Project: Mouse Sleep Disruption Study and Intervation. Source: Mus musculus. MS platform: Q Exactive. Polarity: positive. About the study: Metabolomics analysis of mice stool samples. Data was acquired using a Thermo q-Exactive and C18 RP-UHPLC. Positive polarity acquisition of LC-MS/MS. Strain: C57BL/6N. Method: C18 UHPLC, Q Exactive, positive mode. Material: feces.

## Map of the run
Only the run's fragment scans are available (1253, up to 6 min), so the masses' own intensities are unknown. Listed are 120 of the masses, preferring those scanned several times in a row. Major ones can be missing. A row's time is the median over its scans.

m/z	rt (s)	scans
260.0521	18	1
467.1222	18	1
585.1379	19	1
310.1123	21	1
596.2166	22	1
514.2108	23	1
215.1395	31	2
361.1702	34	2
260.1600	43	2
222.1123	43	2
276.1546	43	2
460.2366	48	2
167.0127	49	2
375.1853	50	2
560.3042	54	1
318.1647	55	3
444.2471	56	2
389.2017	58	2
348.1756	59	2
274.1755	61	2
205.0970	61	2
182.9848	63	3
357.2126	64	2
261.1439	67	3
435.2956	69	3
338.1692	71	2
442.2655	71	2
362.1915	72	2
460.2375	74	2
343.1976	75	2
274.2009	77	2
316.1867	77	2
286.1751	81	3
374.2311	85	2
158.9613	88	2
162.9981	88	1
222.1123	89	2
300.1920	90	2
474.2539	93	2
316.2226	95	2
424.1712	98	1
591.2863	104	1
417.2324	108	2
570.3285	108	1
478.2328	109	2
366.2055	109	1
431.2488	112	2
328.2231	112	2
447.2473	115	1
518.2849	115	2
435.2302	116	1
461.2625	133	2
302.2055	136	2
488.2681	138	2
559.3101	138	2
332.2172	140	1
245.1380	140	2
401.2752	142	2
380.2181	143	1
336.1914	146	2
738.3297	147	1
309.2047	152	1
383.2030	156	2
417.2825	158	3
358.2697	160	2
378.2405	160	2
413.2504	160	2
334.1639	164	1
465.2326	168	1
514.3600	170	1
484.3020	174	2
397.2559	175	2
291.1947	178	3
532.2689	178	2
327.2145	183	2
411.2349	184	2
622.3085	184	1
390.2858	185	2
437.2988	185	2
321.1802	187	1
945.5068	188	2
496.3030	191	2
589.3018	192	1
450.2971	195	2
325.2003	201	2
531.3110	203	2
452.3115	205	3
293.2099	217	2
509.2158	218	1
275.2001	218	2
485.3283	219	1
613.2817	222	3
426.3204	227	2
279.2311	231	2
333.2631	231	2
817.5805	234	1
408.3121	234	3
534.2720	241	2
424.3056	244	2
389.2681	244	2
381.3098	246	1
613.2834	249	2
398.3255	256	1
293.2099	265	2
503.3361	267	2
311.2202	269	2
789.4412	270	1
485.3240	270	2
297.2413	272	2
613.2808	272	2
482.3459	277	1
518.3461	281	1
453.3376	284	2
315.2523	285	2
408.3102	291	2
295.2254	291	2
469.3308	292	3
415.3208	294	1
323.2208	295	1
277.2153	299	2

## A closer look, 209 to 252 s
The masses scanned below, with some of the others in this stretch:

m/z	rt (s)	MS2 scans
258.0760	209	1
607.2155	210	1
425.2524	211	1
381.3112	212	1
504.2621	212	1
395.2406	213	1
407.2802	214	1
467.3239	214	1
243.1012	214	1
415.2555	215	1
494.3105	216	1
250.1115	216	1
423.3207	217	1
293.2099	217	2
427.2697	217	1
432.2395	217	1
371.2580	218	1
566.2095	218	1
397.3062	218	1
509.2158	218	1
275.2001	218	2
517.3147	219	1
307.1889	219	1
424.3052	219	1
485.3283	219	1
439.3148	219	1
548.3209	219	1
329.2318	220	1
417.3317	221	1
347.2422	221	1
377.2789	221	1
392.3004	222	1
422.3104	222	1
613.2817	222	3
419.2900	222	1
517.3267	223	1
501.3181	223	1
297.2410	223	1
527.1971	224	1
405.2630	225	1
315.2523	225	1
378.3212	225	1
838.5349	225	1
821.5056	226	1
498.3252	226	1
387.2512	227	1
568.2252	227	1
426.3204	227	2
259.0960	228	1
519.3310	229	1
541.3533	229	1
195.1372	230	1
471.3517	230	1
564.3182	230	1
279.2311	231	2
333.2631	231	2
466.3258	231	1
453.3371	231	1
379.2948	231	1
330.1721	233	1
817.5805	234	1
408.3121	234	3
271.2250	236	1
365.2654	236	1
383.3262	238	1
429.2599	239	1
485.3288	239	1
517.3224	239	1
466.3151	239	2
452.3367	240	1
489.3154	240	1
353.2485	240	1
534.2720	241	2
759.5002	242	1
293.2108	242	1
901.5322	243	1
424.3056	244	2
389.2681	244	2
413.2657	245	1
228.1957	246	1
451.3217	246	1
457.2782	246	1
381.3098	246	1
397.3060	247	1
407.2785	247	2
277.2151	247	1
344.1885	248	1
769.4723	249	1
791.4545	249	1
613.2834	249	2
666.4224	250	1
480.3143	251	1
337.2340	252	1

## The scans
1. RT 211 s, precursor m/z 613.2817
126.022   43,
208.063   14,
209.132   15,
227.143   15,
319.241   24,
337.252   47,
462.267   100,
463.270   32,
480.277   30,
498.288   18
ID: Tentatively 3-Sulfocholyltaurine, CC(CCC(=O)NCCS(=O)(=O)O)C1CCC2C3C(O)CC4CC(OS(=O)(=O)O)CCC4(C)C3CC(O)C12C or a related isomer (C26H45NO10S2, [M+NH4]+). Likely class: Steroids and steroid derivatives.
Candidates for C26H45NO10S2 [M+NH4]+, with the chance of each: 3-Sulfocholyltaurine, CC(CCC(=O)NCCS(=O)(=O)O)C1CCC2C3C(O)CC4CC(OS(=O)(=O)O)CCC4(C)C3CC(O)C12C 0.24 | CC(CCC(=O)NCCS(=O)(=O)O)C1CCC2C3C(OS(=O)(=O)O)CC4CC(O)CCC4(C)C3CC(O)C12C 0.14 | CC(CCC(=O)NCCS(=O)(=O)O)C1CCC2C3C(O)CC4CC(O)CCC4(C)C3CC(OS(=O)(=O)O)C12C (in silico) 0.03 | none of these 0.59
Assigned peaks: 480.277 = C22H42NO10+ loss of C4H7NS2 | 462.267 = C22H40NO9+ loss of C4H9NOS2 | 227.143 = C16H19O+ | 208.063 = C7H14NO4S+ | 126.022 = C2H8NO3S+

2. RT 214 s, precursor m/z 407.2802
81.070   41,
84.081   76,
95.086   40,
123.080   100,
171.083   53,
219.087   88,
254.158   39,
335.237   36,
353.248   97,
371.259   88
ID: Neutral losses: 2 H2O to 371.259, 3 H2O to 353.248. Small ions: 95.086 C7H11+, 84.081 C5H10N+, 81.070 C6H9+.

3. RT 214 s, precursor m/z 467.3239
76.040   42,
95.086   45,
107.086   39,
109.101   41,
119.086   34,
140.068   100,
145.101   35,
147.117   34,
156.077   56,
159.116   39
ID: Small ions: 159.116 C12H15+, 147.117 C11H15+, 145.101 C11H13+, 119.086 C9H11+, 109.101 C8H13+, 107.086 C8H11+, 95.086 C7H11+, 76.040 C2H6NO2+.

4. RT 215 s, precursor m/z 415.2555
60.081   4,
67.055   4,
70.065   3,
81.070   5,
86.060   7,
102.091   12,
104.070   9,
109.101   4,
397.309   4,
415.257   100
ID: Tentative composition C24H35N2O4+. A better scan would help confirm this.
Assigned peaks: 415.257 = precursor | 109.101 = C8H13+ | 104.070 = C4H10NO2+ | 102.091 = C5H12NO+ | 86.060 = C4H8NO+ | 81.070 = C6H9+ | 70.065 = C4H8N+ | 67.055 = C5H7+ | 60.081 = C3H10N+

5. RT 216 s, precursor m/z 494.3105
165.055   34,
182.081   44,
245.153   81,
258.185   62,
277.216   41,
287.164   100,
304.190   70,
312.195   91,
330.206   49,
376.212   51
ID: Ion C27H44NO7+, likely [M+H]+ of C27H43NO7; structure open.
Assigned peaks: 376.212 = C21H30NO5+ loss of C6H14O2 | 330.206 = C20H28NO3+ loss of C7H16O4 | 304.190 = C18H26NO3+ loss of C9H18O4 | 287.164 = C18H23O3+ | 277.216 = C18H29O2+ | 258.185 = C17H24NO+ | 245.153 = C16H21O2+ | 182.081 = C9H12NO3+ | 165.055 = C9H9O3+

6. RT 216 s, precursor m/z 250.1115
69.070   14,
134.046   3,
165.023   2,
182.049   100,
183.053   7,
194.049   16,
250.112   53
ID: Tentatively N-(3-methylbut-2-enyl)-2-methylsulfanyl-7H-purin-6-amine, CSc1nc(NCC=C(C)C)c2[nH]cnc2n1 (C11H15N5S, [M+H]+).
Candidates for C11H15N5S [M+H]+, with the chance of each: N-(3-methylbut-2-enyl)-2-methylsulfanyl-7H-purin-6-amine, CSc1nc(NCC=C(C)C)c2[nH]cnc2n1 0.62 | none of these 0.38
Assigned peaks: 250.112 = precursor | 194.049 = C7H8N5S+ loss of C4H8 | 182.049 = C6H8N5S+ loss of C5H8 | 69.070 = C5H9+ loss of C6H7N5S

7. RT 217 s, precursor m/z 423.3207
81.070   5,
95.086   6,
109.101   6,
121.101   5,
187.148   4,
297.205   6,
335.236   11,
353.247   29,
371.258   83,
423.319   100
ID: Tentative composition C24H43N2O4+. This ion alone may not settle the call. Much of the strong signal is not assigned to this ion.

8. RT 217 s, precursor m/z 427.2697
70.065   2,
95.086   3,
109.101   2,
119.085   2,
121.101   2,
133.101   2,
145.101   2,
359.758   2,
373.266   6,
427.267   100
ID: Small ions: 145.101 C11H13+, 133.101 C10H13+, 121.101 C9H13+, 119.085 C9H11+, 109.101 C8H13+, 95.086 C7H11+, 70.065 C4H8N+.

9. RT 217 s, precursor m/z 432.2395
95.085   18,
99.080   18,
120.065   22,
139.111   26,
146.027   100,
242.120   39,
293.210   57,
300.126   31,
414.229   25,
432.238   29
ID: Tentative composition C21H38NO6S+. A better scan would help confirm this.
Assigned peaks: 432.238 = precursor | 414.229 = C21H36NO5S+ loss of H2O | 300.126 = C14H22NO4S+ loss of C7H16O2 | 293.210 = C18H29O3+ loss of C3H9NO3S | 242.120 = C12H20NO2S+ loss of C9H18O4 | 146.027 = C5H8NO2S+ | 139.111 = C9H15O+ | 120.065 = C4H10NO3+ | 99.080 = C6H11O+ | 95.085 = C7H11+

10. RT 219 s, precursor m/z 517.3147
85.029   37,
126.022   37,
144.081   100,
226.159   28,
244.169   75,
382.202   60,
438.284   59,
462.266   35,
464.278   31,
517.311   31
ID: Tentative composition C30H45O7+. A better scan would help confirm this.

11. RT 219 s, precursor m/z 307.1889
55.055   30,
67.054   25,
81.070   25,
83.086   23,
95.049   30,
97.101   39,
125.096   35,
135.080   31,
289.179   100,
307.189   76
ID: A weak lead: FA 18:5;O2, C18H26O4, [M+H]+.
Assigned peaks: 307.189 = precursor | 289.179 = C18H25O3+ loss of H2O | 135.080 = C9H11O+ loss of C9H16O3 | 125.096 = C8H13O+ loss of C10H14O3 | 97.101 = C7H13+ | 95.049 = C6H7O+ | 83.086 = C6H11+ | 81.070 = C6H9+ | 67.054 = C5H7+ | 55.055 = C4H7+

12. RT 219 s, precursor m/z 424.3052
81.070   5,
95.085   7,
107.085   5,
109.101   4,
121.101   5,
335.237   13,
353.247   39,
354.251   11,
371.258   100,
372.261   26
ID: [M+NH4]+ of C24H38O5; probably 3-Dehydrocholic acid, CC(CCC(=O)O)C1CCC2C3C(O)CC4CC(=O)CCC4(C)C3CC(O)C12C or a near isomer. Likely class: Steroids and steroid derivatives.
Candidates for C24H38O5 [M+NH4]+, with the chance of each: 3-Dehydrocholic acid, CC(CCC(=O)O)C1CCC2C3C(O)CC4CC(=O)CCC4(C)C3CC(O)C12C 0.39 | none of these 0.61
Assigned peaks: 371.258 = C24H35O3+ loss of 2 H2O + NH3 | 353.247 = C24H33O2+ | 335.237 = C24H31O+ | 121.101 = C9H13+ | 109.101 = C8H13+ | 107.085 = C8H11+ | 95.085 = C7H11+ | 81.070 = C6H9+

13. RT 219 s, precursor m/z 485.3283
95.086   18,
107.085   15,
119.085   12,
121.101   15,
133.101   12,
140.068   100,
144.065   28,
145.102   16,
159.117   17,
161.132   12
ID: Tentative composition C30H45O5+. A better scan would help confirm this.
Assigned peaks: 161.132 = C12H17+ | 159.117 = C12H15+ | 145.102 = C11H13+ | 133.101 = C10H13+ | 121.101 = C9H13+ | 119.085 = C9H11+ | 107.085 = C8H11+ | 95.086 = C7H11+

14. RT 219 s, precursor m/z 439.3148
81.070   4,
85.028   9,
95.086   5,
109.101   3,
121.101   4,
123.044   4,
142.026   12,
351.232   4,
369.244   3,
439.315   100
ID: Tentative composition C24H43N2O5+. This ion alone may not settle the call.
Assigned peaks: 439.315 = precursor | 142.026 = C6H6O4+• | 123.044 = C7H7O2+ | 121.101 = C9H13+ | 109.101 = C8H13+ | 95.086 = C7H11+ | 85.028 = C4H5O2+ | 81.070 = C6H9+

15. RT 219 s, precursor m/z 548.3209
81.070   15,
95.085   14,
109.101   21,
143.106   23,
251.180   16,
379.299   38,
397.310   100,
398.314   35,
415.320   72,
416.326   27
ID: Tentative composition C27H50NO8S+.

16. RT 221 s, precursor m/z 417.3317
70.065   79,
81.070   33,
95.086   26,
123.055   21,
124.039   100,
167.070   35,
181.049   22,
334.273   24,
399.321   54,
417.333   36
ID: Neutral losses: H2O to 399.321. Small ions: 95.086 C7H11+, 81.070 C6H9+, 70.065 C4H8N+.

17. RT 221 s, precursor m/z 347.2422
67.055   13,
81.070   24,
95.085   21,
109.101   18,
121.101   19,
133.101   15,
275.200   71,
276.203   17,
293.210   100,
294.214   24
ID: Ion C18H35O6+, likely [M+H]+ of C18H34O6; structure open. Likely class: Fatty Acyls.
Assigned peaks: 293.210 = C18H29O3+ loss of 3 H2O | 275.200 = C18H27O2+ | 133.101 = C10H13+ | 121.101 = C9H13+ | 109.101 = C8H13+ | 95.085 = C7H11+ | 81.070 = C6H9+ | 67.055 = C5H7+

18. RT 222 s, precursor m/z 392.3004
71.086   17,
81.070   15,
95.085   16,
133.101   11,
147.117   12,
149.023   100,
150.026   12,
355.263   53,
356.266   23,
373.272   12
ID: Small ions: 147.117 C11H15+, 133.101 C10H13+, 95.085 C7H11+, 81.070 C6H9+, 71.086 C5H11+.

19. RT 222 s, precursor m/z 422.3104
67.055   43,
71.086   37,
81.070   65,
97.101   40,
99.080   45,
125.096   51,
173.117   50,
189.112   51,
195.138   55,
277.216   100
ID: Probably MG 18:1;O3, C21H40O7, as [M+NH4]+.
Assigned peaks: 277.216 = C18H29O2+ | 195.138 = C12H19O2+ | 189.112 = C9H17O4+ | 173.117 = C9H17O3+ | 125.096 = C8H13O+ | 99.080 = C6H11O+ | 97.101 = C7H13+ | 81.070 = C6H9+ | 71.086 = C5H11+ | 67.055 = C5H7+

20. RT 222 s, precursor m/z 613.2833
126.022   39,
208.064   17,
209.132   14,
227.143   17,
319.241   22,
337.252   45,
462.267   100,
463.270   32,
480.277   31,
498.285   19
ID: Tentatively 3-Sulfocholyltaurine, CC(CCC(=O)NCCS(=O)(=O)O)C1CCC2C3C(O)CC4CC(OS(=O)(=O)O)CCC4(C)C3CC(O)C12C or a related isomer (C26H45NO10S2, [M+NH4]+). Likely class: Steroids and steroid derivatives.
Candidates for C26H45NO10S2 [M+NH4]+, with the chance of each: 3-Sulfocholyltaurine, CC(CCC(=O)NCCS(=O)(=O)O)C1CCC2C3C(O)CC4CC(OS(=O)(=O)O)CCC4(C)C3CC(O)C12C 0.24 | CC(CCC(=O)NCCS(=O)(=O)O)C1CCC2C3C(OS(=O)(=O)O)CC4CC(O)CCC4(C)C3CC(O)C12C 0.14 | CC(CCC(=O)NCCS(=O)(=O)O)C1CCC2C3C(O)CC4CC(O)CCC4(C)C3CC(OS(=O)(=O)O)C12C (in silico) 0.03 | none of these 0.59
Assigned peaks: 480.277 = C22H42NO10+ loss of C4H7NS2 | 462.267 = C22H40NO9+ loss of C4H9NOS2 | 227.143 = C16H19O+ | 208.064 = C7H14NO4S+ | 126.022 = C2H8NO3S+

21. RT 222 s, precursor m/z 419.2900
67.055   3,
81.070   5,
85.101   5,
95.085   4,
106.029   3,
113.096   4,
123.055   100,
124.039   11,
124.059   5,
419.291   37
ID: Ranked ion formulas (unconfirmed): C24H39N2O4+, score 0.70. If C24H39N2O4+: assigned product ions: 124.039 C6H6NO2+, 123.055 C6H7N2O+, 85.101 C6H13+, 81.070 C6H9+.

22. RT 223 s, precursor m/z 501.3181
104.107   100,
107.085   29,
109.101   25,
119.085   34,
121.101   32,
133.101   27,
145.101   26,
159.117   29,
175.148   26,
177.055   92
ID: Tentative composition C30H45O6+.
Assigned peaks: 177.055 = C10H9O3+ | 175.148 = C13H19+ | 159.117 = C12H15+ | 145.101 = C11H13+ | 133.101 = C10H13+ | 121.101 = C9H13+ | 119.085 = C9H11+ | 109.101 = C8H13+ | 107.085 = C8H11+

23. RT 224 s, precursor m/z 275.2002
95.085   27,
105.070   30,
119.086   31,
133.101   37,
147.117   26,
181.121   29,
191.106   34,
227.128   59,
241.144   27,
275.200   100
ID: Composition C18H27O2+; not identified further.
Assigned peaks: 275.200 = precursor | 191.106 = C12H15O2+ loss of C6H12 | 181.121 = C11H17O2+ loss of C7H10 | 147.117 = C11H15+ loss of C7H12O2 | 133.101 = C10H13+ loss of C8H14O2 | 119.086 = C9H11+ loss of C9H16O2 | 105.070 = C8H9+ loss of C10H18O2 | 95.085 = C7H11+ loss of C11H16O2

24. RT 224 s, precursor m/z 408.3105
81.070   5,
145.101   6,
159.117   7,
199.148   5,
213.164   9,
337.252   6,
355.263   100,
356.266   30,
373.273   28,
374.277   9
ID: Tentatively 7alpha-hydroxy-3-oxo-5beta-cholan-24-oate, CC(CCC(=O)O)C1CCC2C3C(O)CC4CC(=O)CCC4(C)C3CCC12C or a related isomer (C24H38O4, [M+NH4]+). Likely class: Steroids and steroid derivatives.
Assigned peaks: 373.273 = C24H37O3+ loss of H2O + NH3 | 355.263 = C24H35O2+ loss of 2 H2O + NH3 | 337.252 = C24H33O+ | 213.164 = C16H21+ | 199.148 = C15H19+ | 159.117 = C12H15+ | 145.101 = C11H13+ | 81.070 = C6H9+

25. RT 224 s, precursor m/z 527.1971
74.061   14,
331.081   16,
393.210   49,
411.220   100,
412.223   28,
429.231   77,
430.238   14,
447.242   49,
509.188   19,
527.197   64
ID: Neutral losses: H2O to 509.188, SO3 to 447.242. Small ions: 74.061 C3H8NO+.

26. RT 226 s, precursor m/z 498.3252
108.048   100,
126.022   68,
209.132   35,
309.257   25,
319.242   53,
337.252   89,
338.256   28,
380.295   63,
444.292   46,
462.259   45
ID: Tentatively CC(CCC(=O)NCCS(C)=O)C1CCC2C3C(O)CC4CC(O)CCC4(C)C3CC(O)C12C (C27H47NO5S, [M+H]+). Likely class: Steroids and steroid derivatives.
Candidates for C27H47NO5S [M+H]+, with the chance of each: CC(CCC(=O)NCCS(C)=O)C1CCC2C3C(O)CC4CC(O)CCC4(C)C3CC(O)C12C 0.56 | none of these 0.44
Assigned peaks: 444.292 = C27H42NO2S+ loss of 3 H2O | 380.295 = C26H38NO+ | 337.252 = C24H33O+ | 319.242 = C24H31+ | 209.132 = C16H17+ | 126.022 = C2H8NO3S+ | 108.048 = C3H10NOS+

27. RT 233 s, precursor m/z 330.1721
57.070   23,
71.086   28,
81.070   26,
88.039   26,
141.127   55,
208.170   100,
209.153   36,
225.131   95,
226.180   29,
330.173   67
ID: Composition C16H28NO4S+; not identified further. Likely class: Carboxylic acids and derivatives.
Assigned peaks: 330.173 = precursor | 226.180 = C13H24NO2+ loss of C3H4O2S | 225.131 = C13H21OS+ loss of C3H7NO3 | 209.153 = C13H21O2+ loss of C3H7NO2S | 208.170 = C13H22NO+ loss of C3H6O3S | 141.127 = C9H17O+ loss of C7H11NO3S | 88.039 = C3H6NO2+ | 81.070 = C6H9+ | 71.086 = C5H11+ | 57.070 = C4H9+

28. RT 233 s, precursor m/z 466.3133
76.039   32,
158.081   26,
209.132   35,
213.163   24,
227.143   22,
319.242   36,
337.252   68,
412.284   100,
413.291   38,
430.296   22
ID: glycocholic acid, C26H43NO6, [M+H]+, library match (level 2). SMILES CC(CCC(=O)NCC(=O)O)C1CCC2C3C(O)CC4CC(O)CCC4(C)C3CC(O)C12C A positional isomer or stereoisomer could give the same spectrum. Class: Steroids and steroid derivatives.
Assigned peaks: 430.296 = C26H40NO4+ loss of 2 H2O | 413.291 = C23H41O6+ loss of C3H3N | 412.284 = C26H38NO3+ loss of 3 H2O | 337.252 = C24H33O+ | 319.242 = C24H31+ | 227.143 = C16H19O+ | 213.163 = C16H21+ | 209.132 = C16H17+ | 158.081 = C7H12NO3+ (*C(C)CCC(=O)NCC(=O)O) | 76.039 = C2H6NO2+

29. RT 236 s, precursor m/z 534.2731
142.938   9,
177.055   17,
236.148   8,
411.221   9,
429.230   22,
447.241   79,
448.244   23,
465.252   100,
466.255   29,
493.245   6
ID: Ranked ion formulas (unconfirmed): C25H44NO9S+, score 0.29.

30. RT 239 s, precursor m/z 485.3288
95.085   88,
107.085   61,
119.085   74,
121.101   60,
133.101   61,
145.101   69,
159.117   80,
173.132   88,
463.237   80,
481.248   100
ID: Tentative composition C30H45O5+.
Assigned peaks: 173.132 = C13H17+ | 159.117 = C12H15+ | 145.101 = C11H13+ | 133.101 = C10H13+ | 121.101 = C9H13+ | 119.085 = C9H11+ | 107.085 = C8H11+ | 95.085 = C7H11+

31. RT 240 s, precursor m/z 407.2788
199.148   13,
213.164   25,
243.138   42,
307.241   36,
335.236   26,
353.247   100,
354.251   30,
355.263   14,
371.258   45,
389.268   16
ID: C24H38O5, seen as [M+H]+. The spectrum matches 3-alpha-7-beta-12-keto, CC(CCC(=O)O)C1CCC2C3C(O)CC4CC(O)CCC4(C)C3CC(=O)C12C (MSI level 2). Compound class: Lipids and lipid-like molecules > Steroids and steroid derivatives.
Assigned peaks: 389.268 = C24H37O4+ loss of H2O | 371.258 = C24H35O3+ loss of 2 H2O | 353.247 = C24H33O2+ loss of 3 H2O | 335.236 = C24H31O+ | 307.241 = C23H31+ | 213.164 = C16H21+ loss of C8H18O5 | 199.148 = C15H19+

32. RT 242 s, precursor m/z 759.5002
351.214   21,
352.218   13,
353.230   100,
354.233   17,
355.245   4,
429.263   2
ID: Ranked ion formulas (unconfirmed): C42H72NaO10+, score 0.15.

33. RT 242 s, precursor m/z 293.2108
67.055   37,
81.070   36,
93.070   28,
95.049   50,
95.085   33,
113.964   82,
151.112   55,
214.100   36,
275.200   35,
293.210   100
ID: Composition C18H29O3+; not identified further. May be an in-source fragment.
Assigned peaks: 293.210 = precursor | 275.200 = C18H27O2+ loss of H2O | 151.112 = C10H15O+ loss of C8H14O2 | 95.085 = C7H11+ loss of C11H18O3 | 95.049 = C6H7O+ loss of C12H22O2 | 93.070 = C7H9+ | 81.070 = C6H9+ | 67.055 = C5H7+

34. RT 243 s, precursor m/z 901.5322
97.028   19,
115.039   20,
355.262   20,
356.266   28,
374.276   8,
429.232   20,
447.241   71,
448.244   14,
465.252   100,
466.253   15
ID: Small ions: 115.039 C5H7O3+.

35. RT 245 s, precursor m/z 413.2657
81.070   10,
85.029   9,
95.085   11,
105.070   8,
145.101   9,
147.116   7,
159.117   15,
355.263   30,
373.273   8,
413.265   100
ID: Ion C24H38NaO4+, likely [M+Na]+ of C24H38O4; structure open. Likely class: Steroids and steroid derivatives.
Candidates for C24H38O4 [M+Na]+, with the chance of each: Apocholic acid, CC(CCC(=O)O)C1CCC2=C3CCC4CC(O)CCC4(C)C3CC(O)C21C 0.21 | 3a,7k-chenodeoxy-cholic-acid, CC(CCC(=O)O)C1CCC2C3C(=O)CC4CC(O)CCC4(C)C3CCC12C 0.19 | 6beta-Hydroxy-3-oxo-5beta-cholan-24-oic Acid, CC(CCC(=O)O)C1CCC2C3CC(O)C4CC(=O)CCC4(C)C3CCC12C 0.06 | 3beta-Hydroxy-11-oxo-5beta-cholan-24-oic Acid, CC(CCC(=O)O)C1CCC2C3CCC4CC(O)CCC4(C)C3C(=O)CC12C 0.06 | none of these 0.48
Assigned peaks: 413.265 = precursor | 355.263 = C24H35O2+ | 159.117 = C12H15+ | 147.116 = C11H15+ | 145.101 = C11H13+ | 105.070 = C8H9+ | 95.085 = C7H11+ | 85.029 = C4H5O2+ | 81.070 = C6H9+

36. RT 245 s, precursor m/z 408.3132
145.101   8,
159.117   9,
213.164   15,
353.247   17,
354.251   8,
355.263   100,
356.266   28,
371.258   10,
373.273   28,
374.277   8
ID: Small ions: 159.117 C12H15+, 145.101 C11H13+.

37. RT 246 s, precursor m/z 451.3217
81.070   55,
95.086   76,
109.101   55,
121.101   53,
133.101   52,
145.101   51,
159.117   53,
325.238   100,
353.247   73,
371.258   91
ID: Composition C30H43O3+; not identified further.
Assigned peaks: 371.258 = C24H35O3+ loss of C6H8 | 353.247 = C24H33O2+ loss of C6H10O | 159.117 = C12H15+ | 145.101 = C11H13+ | 133.101 = C10H13+ | 121.101 = C9H13+ | 109.101 = C8H13+ | 95.086 = C7H11+ | 81.070 = C6H9+

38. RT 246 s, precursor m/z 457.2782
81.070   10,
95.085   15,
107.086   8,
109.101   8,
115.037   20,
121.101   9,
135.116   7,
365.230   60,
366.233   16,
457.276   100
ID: Small ions: 135.116 C10H15+, 121.101 C9H13+, 109.101 C8H13+, 107.086 C8H11+, 95.085 C7H11+, 81.070 C6H9+.

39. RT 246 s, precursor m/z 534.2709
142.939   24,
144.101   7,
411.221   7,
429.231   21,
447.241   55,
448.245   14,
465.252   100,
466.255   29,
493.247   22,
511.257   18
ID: Ranked ion formulas (unconfirmed): C25H44NO9S+, score 0.17.

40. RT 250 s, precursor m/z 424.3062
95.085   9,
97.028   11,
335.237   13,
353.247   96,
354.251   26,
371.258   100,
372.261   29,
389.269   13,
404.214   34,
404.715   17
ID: Appears at about the same time as scan 31, and together they fit one molecule, C24H38O5, as [M+H]+ there and [M+NH4]+ here. That would make the ion C24H42NO5+.
Candidates for C24H38O5 [M+NH4]+, with the chance of each: 3beta,7alpha,12alpha-Trihydroxychol-5-en-24-oic Acid, CC(CCC(=O)O)C1CCC2C3C(O)C=C4CC(O)CCC4(C)C3CC(O)C12C 0.12 | CC(CCC(=O)O)C1CCC2C3CCC4CC(O)CC(=O)C4(C)C3CC(O)C12C 0.03 | none of these 0.85
Assigned peaks: 389.269 = C24H37O4+ loss of H2O + NH3 | 371.258 = C24H35O3+ loss of 2 H2O + NH3 | 353.247 = C24H33O2+ | 335.237 = C24H31O+ | 97.028 = C5H5O2+ | 95.085 = C7H11+

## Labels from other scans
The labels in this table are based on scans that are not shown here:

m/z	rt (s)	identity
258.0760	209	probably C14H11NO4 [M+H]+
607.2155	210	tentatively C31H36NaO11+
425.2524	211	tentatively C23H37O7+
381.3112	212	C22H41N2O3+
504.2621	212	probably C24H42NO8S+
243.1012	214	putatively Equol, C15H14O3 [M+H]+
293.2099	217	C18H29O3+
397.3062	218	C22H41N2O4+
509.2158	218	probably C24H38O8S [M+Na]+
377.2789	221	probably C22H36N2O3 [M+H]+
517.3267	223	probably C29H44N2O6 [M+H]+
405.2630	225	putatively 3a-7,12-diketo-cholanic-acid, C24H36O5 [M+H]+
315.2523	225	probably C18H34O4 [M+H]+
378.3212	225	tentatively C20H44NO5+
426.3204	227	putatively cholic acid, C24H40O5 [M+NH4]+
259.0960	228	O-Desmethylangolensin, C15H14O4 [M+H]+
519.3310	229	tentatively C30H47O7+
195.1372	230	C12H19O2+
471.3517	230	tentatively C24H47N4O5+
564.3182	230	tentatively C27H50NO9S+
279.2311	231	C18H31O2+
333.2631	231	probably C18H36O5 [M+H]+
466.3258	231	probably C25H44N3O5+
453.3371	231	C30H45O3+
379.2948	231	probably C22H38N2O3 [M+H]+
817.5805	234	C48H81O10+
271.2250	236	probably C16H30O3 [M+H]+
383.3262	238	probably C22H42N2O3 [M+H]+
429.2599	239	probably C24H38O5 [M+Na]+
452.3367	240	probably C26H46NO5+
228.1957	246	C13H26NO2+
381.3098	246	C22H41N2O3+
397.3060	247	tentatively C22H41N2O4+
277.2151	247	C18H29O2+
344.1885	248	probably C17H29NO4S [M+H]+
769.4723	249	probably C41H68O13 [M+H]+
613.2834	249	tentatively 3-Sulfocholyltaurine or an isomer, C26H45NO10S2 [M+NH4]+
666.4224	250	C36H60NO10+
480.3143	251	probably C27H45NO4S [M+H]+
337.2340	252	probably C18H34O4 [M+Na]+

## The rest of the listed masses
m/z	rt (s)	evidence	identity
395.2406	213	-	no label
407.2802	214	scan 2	no label
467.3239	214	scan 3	no label
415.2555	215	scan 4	tentatively C24H35N2O4+
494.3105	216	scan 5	probably C27H43NO7 [M+H]+
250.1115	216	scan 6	tentatively N-(3-methylbut-2-enyl)-2-methylsulfanyl-7H-purin-6-amine, C11H15N5S [M+H]+
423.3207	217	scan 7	tentatively C24H43N2O4+ (the spectrum may be mixed)
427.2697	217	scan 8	no label
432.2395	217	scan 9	tentatively C21H38NO6S+
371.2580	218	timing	probably [M+H-2H2O]+ of the molecule that gives 424.3052 (likely 3-Dehydrocholic acid or an isomer)
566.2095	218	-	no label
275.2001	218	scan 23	C18H27O2+
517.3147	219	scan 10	tentatively C30H45O7+
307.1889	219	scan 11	tentatively FA 18:5;O2, C18H26O4 [M+H]+
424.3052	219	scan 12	likely 3-Dehydrocholic acid or an isomer, C24H38O5 [M+NH4]+
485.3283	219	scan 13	tentatively C30H45O5+
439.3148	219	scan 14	tentatively C24H43N2O5+
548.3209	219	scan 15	tentatively C27H50NO8S+
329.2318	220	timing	probably [M+H-H2O]+ of the molecule that gives 347.2422 (C18H34O6)
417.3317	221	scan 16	no label
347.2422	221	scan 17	probably C18H34O6 [M+H]+
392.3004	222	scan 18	no label
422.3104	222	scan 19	likely MG 18:1;O3, C21H40O7 [M+NH4]+
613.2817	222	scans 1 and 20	tentatively 3-Sulfocholyltaurine or an isomer, C26H45NO10S2 [M+NH4]+
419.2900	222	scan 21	no label
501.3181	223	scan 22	tentatively C30H45O6+
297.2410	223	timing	probably [M+H-H2O]+ of the molecule that gives 315.2523 (C18H34O4)
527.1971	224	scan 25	no label
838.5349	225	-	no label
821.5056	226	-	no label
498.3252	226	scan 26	tentatively CC(CCC(=O)NCCS(C)=O)C1CCC2C3C(O)CC4CC(O)CCC4(C)C3CC(O)C12C, C27H47NO5S [M+H]+
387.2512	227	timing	probably [M+H-H2O]+ of the molecule that gives 405.2630 (putatively 3a-7,12-diketo-cholanic-acid)
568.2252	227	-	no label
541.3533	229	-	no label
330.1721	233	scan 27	C16H28NO4S+
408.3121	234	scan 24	tentatively 7alpha-hydroxy-3-oxo-5beta-cholan-24-oate or an isomer, C24H38O4 [M+NH4]+
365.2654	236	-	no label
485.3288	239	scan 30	tentatively C30H45O5+
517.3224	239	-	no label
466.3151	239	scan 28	putatively glycocholic acid, C26H43NO6 [M+H]+
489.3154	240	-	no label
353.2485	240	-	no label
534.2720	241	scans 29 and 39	no label
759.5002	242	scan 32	no label
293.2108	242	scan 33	C18H29O3+
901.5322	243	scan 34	no label
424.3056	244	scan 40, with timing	probably [M+NH4]+ of the molecule that gives 407.2785 (putatively 3-alpha-7-beta-12-keto)
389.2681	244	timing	probably [M+H-H2O]+ of the molecule that gives 407.2785 (putatively 3-alpha-7-beta-12-keto)
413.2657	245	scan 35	probably C24H38O4 [M+Na]+
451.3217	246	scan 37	C30H43O3+
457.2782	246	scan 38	no label
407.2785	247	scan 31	putatively 3-alpha-7-beta-12-keto, C24H38O5 [M+H]+
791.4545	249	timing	probably [M+Na]+ of the molecule that gives 769.4723 (C41H68O13)

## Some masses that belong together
- At 219 s, 2 masses probably come from one molecule, likely 3-Dehydrocholic acid or an isomer (C24H38O5): 424.3052 [M+NH4]+ and 371.2580 [M+H-2H2O]+.
- At 221 s, 2 masses probably come from one molecule, C18H34O6: 347.2422 [M+H]+ and 329.2318 [M+H-H2O]+.
- At 225 s, 2 masses probably come from one molecule, putatively 3a-7,12-diketo-cholanic-acid (C24H36O5): 405.2630 [M+H]+ and 387.2512 [M+H-H2O]+.
- At 225 s, 2 masses probably come from one molecule, C18H34O4: 315.2523 [M+H]+ and 297.2410 [M+H-H2O]+.
- At 247 s, 3 masses probably come from one molecule, putatively 3-alpha-7-beta-12-keto (C24H38O5): 407.2785 [M+H]+, 424.3056 [M+NH4]+ and 389.2681 [M+H-H2O]+.
- At 249 s, 2 masses probably come from one molecule, C41H68O13: 769.4723 [M+H]+ and 791.4545 [M+Na]+.